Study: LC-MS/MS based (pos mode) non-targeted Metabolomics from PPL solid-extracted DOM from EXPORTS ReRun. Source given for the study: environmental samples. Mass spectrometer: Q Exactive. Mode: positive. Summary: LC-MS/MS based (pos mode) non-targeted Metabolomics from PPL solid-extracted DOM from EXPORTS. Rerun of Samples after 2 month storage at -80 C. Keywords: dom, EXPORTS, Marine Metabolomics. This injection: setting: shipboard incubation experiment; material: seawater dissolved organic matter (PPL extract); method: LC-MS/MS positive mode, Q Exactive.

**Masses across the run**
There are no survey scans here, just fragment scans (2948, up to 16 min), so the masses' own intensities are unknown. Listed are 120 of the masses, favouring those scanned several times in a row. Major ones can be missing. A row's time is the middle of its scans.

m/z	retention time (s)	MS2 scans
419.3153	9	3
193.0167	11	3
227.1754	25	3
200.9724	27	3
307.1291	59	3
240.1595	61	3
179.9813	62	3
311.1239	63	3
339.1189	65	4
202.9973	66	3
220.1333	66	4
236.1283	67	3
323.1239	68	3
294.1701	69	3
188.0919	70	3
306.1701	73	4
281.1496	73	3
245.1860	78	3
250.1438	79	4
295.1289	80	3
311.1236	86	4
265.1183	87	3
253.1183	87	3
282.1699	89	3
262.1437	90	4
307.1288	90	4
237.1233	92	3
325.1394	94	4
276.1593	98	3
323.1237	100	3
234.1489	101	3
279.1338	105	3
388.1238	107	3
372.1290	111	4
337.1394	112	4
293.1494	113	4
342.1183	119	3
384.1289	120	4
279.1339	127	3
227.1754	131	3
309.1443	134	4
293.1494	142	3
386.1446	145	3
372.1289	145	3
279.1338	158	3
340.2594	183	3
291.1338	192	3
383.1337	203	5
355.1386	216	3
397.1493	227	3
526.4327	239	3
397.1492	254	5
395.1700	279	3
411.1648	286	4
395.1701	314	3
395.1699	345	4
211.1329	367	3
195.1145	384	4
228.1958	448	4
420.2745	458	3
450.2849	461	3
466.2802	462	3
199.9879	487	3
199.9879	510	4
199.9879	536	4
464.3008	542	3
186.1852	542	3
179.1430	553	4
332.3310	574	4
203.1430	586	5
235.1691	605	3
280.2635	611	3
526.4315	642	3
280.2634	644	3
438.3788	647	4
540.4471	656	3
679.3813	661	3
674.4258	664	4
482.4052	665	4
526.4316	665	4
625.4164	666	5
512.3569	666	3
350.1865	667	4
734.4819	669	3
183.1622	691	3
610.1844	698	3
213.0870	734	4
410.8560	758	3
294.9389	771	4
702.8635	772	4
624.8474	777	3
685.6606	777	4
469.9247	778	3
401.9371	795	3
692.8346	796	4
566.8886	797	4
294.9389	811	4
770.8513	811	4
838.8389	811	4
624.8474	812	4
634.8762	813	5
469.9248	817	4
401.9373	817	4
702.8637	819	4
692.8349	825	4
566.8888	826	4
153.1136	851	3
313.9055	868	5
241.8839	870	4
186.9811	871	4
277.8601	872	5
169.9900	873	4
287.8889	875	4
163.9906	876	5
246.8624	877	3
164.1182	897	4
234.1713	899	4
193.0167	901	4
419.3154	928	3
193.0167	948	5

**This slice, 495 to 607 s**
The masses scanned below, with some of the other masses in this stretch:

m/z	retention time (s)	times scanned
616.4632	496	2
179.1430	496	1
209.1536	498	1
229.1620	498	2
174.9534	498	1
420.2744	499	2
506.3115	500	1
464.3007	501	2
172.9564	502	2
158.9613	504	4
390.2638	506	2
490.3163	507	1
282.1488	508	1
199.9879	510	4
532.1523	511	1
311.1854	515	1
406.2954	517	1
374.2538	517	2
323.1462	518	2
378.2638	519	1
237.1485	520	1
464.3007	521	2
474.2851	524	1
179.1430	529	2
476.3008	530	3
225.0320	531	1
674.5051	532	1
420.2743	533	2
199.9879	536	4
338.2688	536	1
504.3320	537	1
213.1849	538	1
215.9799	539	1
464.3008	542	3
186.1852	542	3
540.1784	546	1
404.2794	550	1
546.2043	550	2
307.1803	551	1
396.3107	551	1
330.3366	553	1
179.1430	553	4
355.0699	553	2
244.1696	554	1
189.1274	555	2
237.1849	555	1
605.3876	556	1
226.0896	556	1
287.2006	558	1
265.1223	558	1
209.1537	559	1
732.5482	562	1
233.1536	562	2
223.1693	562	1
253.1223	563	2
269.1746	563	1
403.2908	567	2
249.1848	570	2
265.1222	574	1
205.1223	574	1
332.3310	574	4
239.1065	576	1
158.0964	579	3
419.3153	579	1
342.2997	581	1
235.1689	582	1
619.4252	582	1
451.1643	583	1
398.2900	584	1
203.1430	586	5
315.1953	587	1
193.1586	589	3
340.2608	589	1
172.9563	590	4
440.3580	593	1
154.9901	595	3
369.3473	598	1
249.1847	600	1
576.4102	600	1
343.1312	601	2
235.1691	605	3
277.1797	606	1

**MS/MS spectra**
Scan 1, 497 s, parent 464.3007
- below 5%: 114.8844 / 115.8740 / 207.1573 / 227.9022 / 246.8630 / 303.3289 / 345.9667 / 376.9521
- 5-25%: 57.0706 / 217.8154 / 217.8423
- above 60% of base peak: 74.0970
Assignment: Ion formula probably C26H42NO6+. A better scan would help confirm this.
Assigned peaks:
  57.0706 = C4H9+
  74.0970 = C4H12N+

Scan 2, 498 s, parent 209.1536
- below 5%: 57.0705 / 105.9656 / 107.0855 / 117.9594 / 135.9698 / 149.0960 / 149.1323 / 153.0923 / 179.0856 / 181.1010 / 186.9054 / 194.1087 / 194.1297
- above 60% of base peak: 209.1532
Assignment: Ion formula C13H21O2+; adduct and structure open. A better scan would help confirm this.
Assigned peaks:
  57.0705 = C4H9+ loss of C9H12O2
  107.0855 = C8H11+ loss of C5H10O2
  149.0960 = C10H13O+ loss of C3H8O
  149.1323 = C11H17+ loss of C2H4O2
  153.0923 = C9H13O2+ loss of C4H8
  194.1297 = C12H18O2+•
  209.1532 = C13H21O2+ precursor

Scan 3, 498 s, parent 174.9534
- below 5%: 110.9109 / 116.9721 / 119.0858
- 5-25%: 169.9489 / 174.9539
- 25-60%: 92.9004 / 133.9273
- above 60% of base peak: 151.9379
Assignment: Likely inorganic or metal-containing ion.

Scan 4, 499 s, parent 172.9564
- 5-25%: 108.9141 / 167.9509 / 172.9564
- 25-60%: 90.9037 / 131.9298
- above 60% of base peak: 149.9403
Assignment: Likely inorganic or metal-containing ion.

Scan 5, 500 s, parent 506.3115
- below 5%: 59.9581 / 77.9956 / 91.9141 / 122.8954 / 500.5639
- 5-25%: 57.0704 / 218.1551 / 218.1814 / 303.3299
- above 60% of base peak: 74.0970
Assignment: By mass alone: 74.0970 C4H12N+, 57.0704 C4H9+. Formula candidates: C28H44NO7+ 0.43.

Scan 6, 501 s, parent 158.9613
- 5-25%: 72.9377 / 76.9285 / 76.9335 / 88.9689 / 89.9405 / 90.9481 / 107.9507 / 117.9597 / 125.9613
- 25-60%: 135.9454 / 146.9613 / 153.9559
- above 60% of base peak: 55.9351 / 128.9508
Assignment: Likely salt cluster ion.

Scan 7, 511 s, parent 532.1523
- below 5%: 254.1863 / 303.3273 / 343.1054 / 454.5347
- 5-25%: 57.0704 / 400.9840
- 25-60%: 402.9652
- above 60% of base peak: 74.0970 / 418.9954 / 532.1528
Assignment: By mass alone: 74.0970 C4H12N+, 57.0704 C4H9+.

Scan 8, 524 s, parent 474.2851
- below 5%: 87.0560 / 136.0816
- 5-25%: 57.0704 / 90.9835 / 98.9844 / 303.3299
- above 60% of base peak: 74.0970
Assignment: Ion formula probably C27H40NO6+.
Assigned peaks:
  57.0704 = C4H9+
  74.0970 = C4H12N+

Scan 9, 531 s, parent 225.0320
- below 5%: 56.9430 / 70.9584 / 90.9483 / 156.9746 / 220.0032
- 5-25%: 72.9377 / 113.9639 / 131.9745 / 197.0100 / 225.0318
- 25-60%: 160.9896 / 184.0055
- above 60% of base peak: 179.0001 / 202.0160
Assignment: Reads as iron adduct ion (FeC8H13N2O2+).

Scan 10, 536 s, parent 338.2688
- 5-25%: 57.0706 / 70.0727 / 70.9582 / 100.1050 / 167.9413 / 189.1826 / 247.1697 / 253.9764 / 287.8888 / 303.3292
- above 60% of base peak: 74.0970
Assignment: Ion formula probably C20H36NO3+. Another ion of the same compound would help confirm this.
Assigned peaks:
  57.0706 = C4H9+
  74.0970 = C4H12N+

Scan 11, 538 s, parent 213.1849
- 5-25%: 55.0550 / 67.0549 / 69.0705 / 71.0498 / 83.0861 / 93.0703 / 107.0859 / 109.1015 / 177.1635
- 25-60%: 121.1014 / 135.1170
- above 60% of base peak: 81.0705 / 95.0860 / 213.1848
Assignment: Likely formula C13H24O2 ([M+H]+, ion C13H25O2+).
Assigned peaks:
  55.0550 = C4H7+ loss of C9H18O2
  67.0549 = C5H7+ loss of C8H18O2
  69.0705 = C5H9+ loss of C8H16O2
  71.0498 = C4H7O+ loss of C9H18O
  81.0705 = C6H9+ loss of C7H16O2
  83.0861 = C6H11+ loss of C7H14O2
  93.0703 = C7H9+
  95.0860 = C7H11+ loss of C6H14O2
  107.0859 = C8H11+
  109.1015 = C8H13+ loss of C5H12O2
  135.1170 = C10H15+
  177.1635 = C13H21+ loss of 2 H2O
  213.1848 = C13H25O2+ precursor

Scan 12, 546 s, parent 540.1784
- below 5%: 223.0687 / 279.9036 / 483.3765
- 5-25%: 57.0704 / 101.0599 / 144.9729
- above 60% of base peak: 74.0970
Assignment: By mass alone: 101.0599 C5H9O2+, 74.0970 C4H12N+, 57.0704 C4H9+.

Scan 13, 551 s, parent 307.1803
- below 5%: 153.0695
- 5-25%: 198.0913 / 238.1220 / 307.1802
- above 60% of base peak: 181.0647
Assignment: Ion formula C20H23N2O+; adduct and structure open.
Assigned peaks:
  181.0647 = C13H9O+ loss of C7H14N2
  198.0913 = C13H12NO+ loss of C7H11N
  307.1802 = C20H23N2O+ precursor

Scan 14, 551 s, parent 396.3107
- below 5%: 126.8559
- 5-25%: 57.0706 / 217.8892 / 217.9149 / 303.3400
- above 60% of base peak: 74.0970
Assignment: Ion formula C23H42NO4+; adduct and structure open.
Assigned peaks:
  57.0706 = C4H9+
  74.0970 = C4H12N+

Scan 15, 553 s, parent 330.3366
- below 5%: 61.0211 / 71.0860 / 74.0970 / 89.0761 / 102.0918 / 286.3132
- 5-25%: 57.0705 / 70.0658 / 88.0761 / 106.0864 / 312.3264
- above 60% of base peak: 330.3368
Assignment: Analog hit: Lauryldiethanolamine | CCCCCCCCCCCCN(CCO)CCO | [M+H]+ | delta +56.0626 | +C4H8. So [M+H]+ of C20H43NO2. Most simply C4H8 more (longer chain), position undetermined. The formula is firmer than the structure.
Assigned peaks:
  57.0705 = C4H9+
  70.0658 = C4H8N+
  71.0860 = C5H11+
  88.0761 = C4H10NO+
  102.0918 = C5H12NO+
  106.0864 = C4H12NO2+
  312.3264 = C20H42NO+ loss of H2O
  330.3368 = C20H44NO2+ precursor

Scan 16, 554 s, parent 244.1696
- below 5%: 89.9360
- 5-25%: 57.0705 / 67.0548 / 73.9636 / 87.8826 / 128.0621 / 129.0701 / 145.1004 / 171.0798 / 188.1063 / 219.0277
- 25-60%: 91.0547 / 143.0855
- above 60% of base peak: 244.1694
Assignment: Ion formula C16H22NO+; adduct and structure open.
Assigned peaks:
  57.0705 = C4H9+ loss of C12H13NO
  67.0548 = C5H7+ loss of C11H15NO
  91.0547 = C7H7+ loss of C9H15NO
  128.0621 = C10H8+•
  129.0701 = C10H9+ loss of C6H13NO
  143.0855 = C11H11+ loss of C5H11NO
  244.1694 = C16H22NO+ precursor

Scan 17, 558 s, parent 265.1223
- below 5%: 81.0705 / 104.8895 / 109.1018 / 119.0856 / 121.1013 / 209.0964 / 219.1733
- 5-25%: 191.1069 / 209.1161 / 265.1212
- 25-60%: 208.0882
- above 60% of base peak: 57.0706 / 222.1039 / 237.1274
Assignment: Ion formula C18H17O2+; adduct and structure open.
Assigned peaks:
  57.0706 = C4H9+
  81.0705 = C6H9+ loss of C12H8O2
  208.0882 = C15H12O+•
  222.1039 = C16H14O+•
  237.1274 = C17H17O+ loss of CO
  265.1212 = C18H17O2+ precursor

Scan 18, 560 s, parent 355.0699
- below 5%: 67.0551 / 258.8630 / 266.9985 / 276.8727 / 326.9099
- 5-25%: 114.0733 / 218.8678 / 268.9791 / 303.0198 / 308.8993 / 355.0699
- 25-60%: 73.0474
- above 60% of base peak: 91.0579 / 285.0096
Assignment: Likely siloxane background ion.

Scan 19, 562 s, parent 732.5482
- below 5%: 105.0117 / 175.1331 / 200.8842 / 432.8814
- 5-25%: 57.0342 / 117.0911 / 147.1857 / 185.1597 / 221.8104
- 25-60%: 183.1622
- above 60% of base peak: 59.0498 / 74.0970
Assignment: Ion formula C36H78NO13+; adduct and structure open. Class: Organooxygen compounds.
Assigned peaks:
  57.0342 = C3H5O+
  59.0498 = C3H7O+
  117.0911 = C6H13O2+
  175.1331 = C9H19O3+

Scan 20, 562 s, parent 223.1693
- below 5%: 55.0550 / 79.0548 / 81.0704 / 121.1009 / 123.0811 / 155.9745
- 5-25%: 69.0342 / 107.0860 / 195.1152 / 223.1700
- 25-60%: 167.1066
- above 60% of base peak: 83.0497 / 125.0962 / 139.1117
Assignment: Likely formula C14H22O2 ([M+H]+, ion C14H23O2+).
Candidates for C14H22O2 [M+H]+, with the chance of each:
  0.17 2,11-dimethyldodeca-2,10-diene-4,9-dione, CC(C)=CC(=O)CCCCC(=O)C=C(C)C
  0.09 CC(C)=CC(=O)CC(C)CC(=O)C=C(C)C (in silico)
  0.03 3,5,5-trimethyl-4-(3-oxopentyl)cyclohex-2-en-1-one, CCC(=O)CCC1C(C)=CC(=O)CC1(C)C
  0.71 something else
Assigned peaks:
  55.0550 = C4H7+ loss of C10H16O2
  69.0342 = C4H5O+ loss of C10H18O
  81.0704 = C6H9+ loss of C8H14O2
  83.0497 = C5H7O+ loss of C9H16O
  107.0860 = C8H11+ loss of C6H12O2
  125.0962 = C8H13O+ loss of C6H10O
  139.1117 = C9H15O+ loss of C5H8O
  167.1066 = C10H15O2+ loss of C4H8
  223.1700 = C14H23O2+ precursor

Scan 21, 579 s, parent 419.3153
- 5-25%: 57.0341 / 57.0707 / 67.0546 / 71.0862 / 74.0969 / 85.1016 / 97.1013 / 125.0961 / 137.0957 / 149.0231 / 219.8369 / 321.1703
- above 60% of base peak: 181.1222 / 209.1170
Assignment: Ion formula C26H43O4+; adduct and structure open.
Assigned peaks:
  57.0341 = C3H5O+
  57.0707 = C4H9+
  67.0546 = C5H7+
  71.0862 = C5H11+
  85.1016 = C6H13+
  97.1013 = C7H13+
  125.0961 = C8H13O+
  137.0957 = C9H13O+
  149.0231 = C8H5O3+
  181.1222 = C11H17O2+
  209.1170 = C12H17O3+

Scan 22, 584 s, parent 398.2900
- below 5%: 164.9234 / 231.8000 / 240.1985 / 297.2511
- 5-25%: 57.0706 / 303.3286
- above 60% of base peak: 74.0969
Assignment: Ion formula C22H40NO5+; adduct and structure open.
Assigned peaks:
  57.0706 = C4H9+
  74.0969 = C4H12N+

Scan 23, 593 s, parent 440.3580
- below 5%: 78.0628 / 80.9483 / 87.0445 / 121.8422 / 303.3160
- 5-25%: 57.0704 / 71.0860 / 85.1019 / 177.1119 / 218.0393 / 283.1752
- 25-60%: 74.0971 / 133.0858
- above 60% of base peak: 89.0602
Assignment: Ion formula C22H50NO7+; adduct and structure open.
Assigned peaks:
  57.0704 = C4H9+
  71.0860 = C5H11+
  85.1019 = C6H13+
  87.0445 = C4H7O2+
  89.0602 = C4H9O2+
  133.0858 = C6H13O3+
  177.1119 = C8H17O4+
  283.1752 = C12H27O7+ loss of C10H23N

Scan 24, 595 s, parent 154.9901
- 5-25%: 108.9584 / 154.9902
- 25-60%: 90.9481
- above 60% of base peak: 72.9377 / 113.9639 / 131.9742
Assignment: Likely inorganic or metal-containing ion.

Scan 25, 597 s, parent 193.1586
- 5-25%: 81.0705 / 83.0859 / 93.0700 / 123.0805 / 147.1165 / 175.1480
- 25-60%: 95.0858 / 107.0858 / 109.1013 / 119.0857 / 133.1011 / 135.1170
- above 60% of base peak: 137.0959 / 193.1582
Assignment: Likely formula C13H20O ([M+H]+, ion C13H21O+).
Candidates for C13H20O [M+H]+, with the chance of each:
  0.29 beta-ionone, CC(=O)C=CC1=C(C)CCCC1(C)C
  0.04 2-methyl-3-(2,6,6-trimethylcyclohex-2-en-1-yl)prop-2-enal, CC(C=O)=CC1C(C)=CCCC1(C)C
  0.04 3a,6-dimethyl-6a-propan-2-yl-3,4-dihydro-1H-pentalen-2-one, CC1=CCC2(C)CC(=O)CC12C(C)C
  0.03 CC(C)=C1CCC2(C)CC(=O)CC12C
  0.60 something else
Assigned peaks:
  81.0705 = C6H9+ loss of C7H12O
  83.0859 = C6H11+ loss of C7H10O
  93.0700 = C7H9+ loss of C6H12O
  95.0858 = C7H11+ loss of C6H10O
  107.0858 = C8H11+ loss of C5H10O
  109.1013 = C8H13+ loss of C5H8O
  119.0857 = C9H11+ loss of C4H10O
  123.0805 = C8H11O+ loss of C5H10
  133.1011 = C10H13+ loss of C3H8O
  135.1170 = C10H15+ loss of C3H6O
  137.0959 = C9H13O+ loss of C4H8
  147.1165 = C11H15+ loss of C2H6O
  175.1480 = C13H19+ loss of H2O
  193.1582 = C13H21O+ precursor

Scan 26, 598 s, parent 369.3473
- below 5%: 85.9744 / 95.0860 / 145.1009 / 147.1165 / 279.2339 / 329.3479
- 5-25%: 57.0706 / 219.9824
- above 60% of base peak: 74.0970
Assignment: Ion formula C22H45N2O2+; adduct and structure open.
Assigned peaks:
  57.0706 = C4H9+
  74.0970 = C4H12N+

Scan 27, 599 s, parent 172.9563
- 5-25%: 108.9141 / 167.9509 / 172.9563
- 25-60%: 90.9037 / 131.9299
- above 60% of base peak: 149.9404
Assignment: Likely inorganic or metal-containing ion.

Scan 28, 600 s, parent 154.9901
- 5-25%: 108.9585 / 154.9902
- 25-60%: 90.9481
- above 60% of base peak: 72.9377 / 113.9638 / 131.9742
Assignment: Likely inorganic or metal-containing ion.

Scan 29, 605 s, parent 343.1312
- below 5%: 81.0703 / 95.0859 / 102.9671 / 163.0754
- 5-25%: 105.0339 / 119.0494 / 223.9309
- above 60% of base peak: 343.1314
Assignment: By mass alone: 95.0859 C7H11+, 81.0703 C6H9+.

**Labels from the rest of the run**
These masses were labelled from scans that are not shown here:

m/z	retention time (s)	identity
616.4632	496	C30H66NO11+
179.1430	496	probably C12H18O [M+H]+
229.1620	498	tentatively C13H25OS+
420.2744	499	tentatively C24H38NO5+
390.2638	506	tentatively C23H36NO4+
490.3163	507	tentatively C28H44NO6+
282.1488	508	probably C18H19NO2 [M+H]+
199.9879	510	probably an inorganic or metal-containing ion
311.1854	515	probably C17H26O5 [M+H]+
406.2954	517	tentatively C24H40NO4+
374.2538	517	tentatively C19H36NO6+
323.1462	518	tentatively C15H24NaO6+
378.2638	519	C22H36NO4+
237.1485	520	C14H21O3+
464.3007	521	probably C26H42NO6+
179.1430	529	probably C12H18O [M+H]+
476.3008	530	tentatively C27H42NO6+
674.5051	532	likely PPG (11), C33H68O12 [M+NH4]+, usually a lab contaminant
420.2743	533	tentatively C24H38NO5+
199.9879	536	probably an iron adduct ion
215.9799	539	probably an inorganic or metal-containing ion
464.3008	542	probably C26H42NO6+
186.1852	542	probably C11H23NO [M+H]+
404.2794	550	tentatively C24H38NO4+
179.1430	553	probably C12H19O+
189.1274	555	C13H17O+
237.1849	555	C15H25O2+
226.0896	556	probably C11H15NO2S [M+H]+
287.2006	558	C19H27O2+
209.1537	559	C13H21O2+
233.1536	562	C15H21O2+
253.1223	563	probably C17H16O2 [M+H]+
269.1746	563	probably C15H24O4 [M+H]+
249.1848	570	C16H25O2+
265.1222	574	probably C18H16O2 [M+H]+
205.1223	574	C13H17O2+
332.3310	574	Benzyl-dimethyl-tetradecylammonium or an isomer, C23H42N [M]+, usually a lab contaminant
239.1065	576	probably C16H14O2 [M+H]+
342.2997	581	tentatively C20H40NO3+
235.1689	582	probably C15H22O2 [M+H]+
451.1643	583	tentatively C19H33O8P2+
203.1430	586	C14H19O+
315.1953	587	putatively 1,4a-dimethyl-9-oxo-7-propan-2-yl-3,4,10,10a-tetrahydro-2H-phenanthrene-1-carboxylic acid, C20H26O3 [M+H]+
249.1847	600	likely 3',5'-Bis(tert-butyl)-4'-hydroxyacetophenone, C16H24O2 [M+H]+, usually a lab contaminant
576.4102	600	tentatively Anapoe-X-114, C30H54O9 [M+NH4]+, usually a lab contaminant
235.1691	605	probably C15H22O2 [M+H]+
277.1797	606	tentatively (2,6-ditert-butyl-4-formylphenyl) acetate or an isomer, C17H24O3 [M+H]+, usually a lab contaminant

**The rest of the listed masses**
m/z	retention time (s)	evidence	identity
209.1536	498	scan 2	probably C13H21O2+
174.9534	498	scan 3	probably an inorganic or metal-containing ion
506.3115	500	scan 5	unknown
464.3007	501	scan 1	tentatively C26H42NO6+
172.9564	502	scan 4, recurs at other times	probably an inorganic or metal-containing ion (perhaps background, or a peak's tail)
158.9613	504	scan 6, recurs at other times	probably a salt cluster ion (perhaps background, or a peak's tail)
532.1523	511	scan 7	unknown
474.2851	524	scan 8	tentatively C27H40NO6+
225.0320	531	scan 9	probably an iron adduct ion
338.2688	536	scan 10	tentatively C20H36NO3+
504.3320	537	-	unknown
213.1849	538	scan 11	probably C13H24O2 [M+H]+
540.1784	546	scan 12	unknown
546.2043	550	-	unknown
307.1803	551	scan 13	C20H23N2O+
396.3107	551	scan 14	C23H42NO4+
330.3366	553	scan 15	probably C20H43NO2 [M+H]+
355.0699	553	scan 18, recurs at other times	probably a siloxane background ion (perhaps background, or a peak's tail)
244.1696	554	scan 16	C16H22NO+
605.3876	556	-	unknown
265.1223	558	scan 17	C18H17O2+
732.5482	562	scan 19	C36H78NO13+
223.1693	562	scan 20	probably C14H22O2 [M+H]+
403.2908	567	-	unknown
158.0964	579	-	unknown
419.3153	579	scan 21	C26H43O4+
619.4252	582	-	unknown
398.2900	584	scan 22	C22H40NO5+
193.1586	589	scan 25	probably C13H20O [M+H]+
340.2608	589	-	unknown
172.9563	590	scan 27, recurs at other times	probably an inorganic or metal-containing ion (perhaps background, or a peak's tail)
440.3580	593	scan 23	C22H50NO7+
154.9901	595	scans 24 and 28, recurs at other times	probably an inorganic or metal-containing ion (perhaps background, or a peak's tail)
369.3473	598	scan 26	C22H45N2O2+
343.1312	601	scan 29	unknown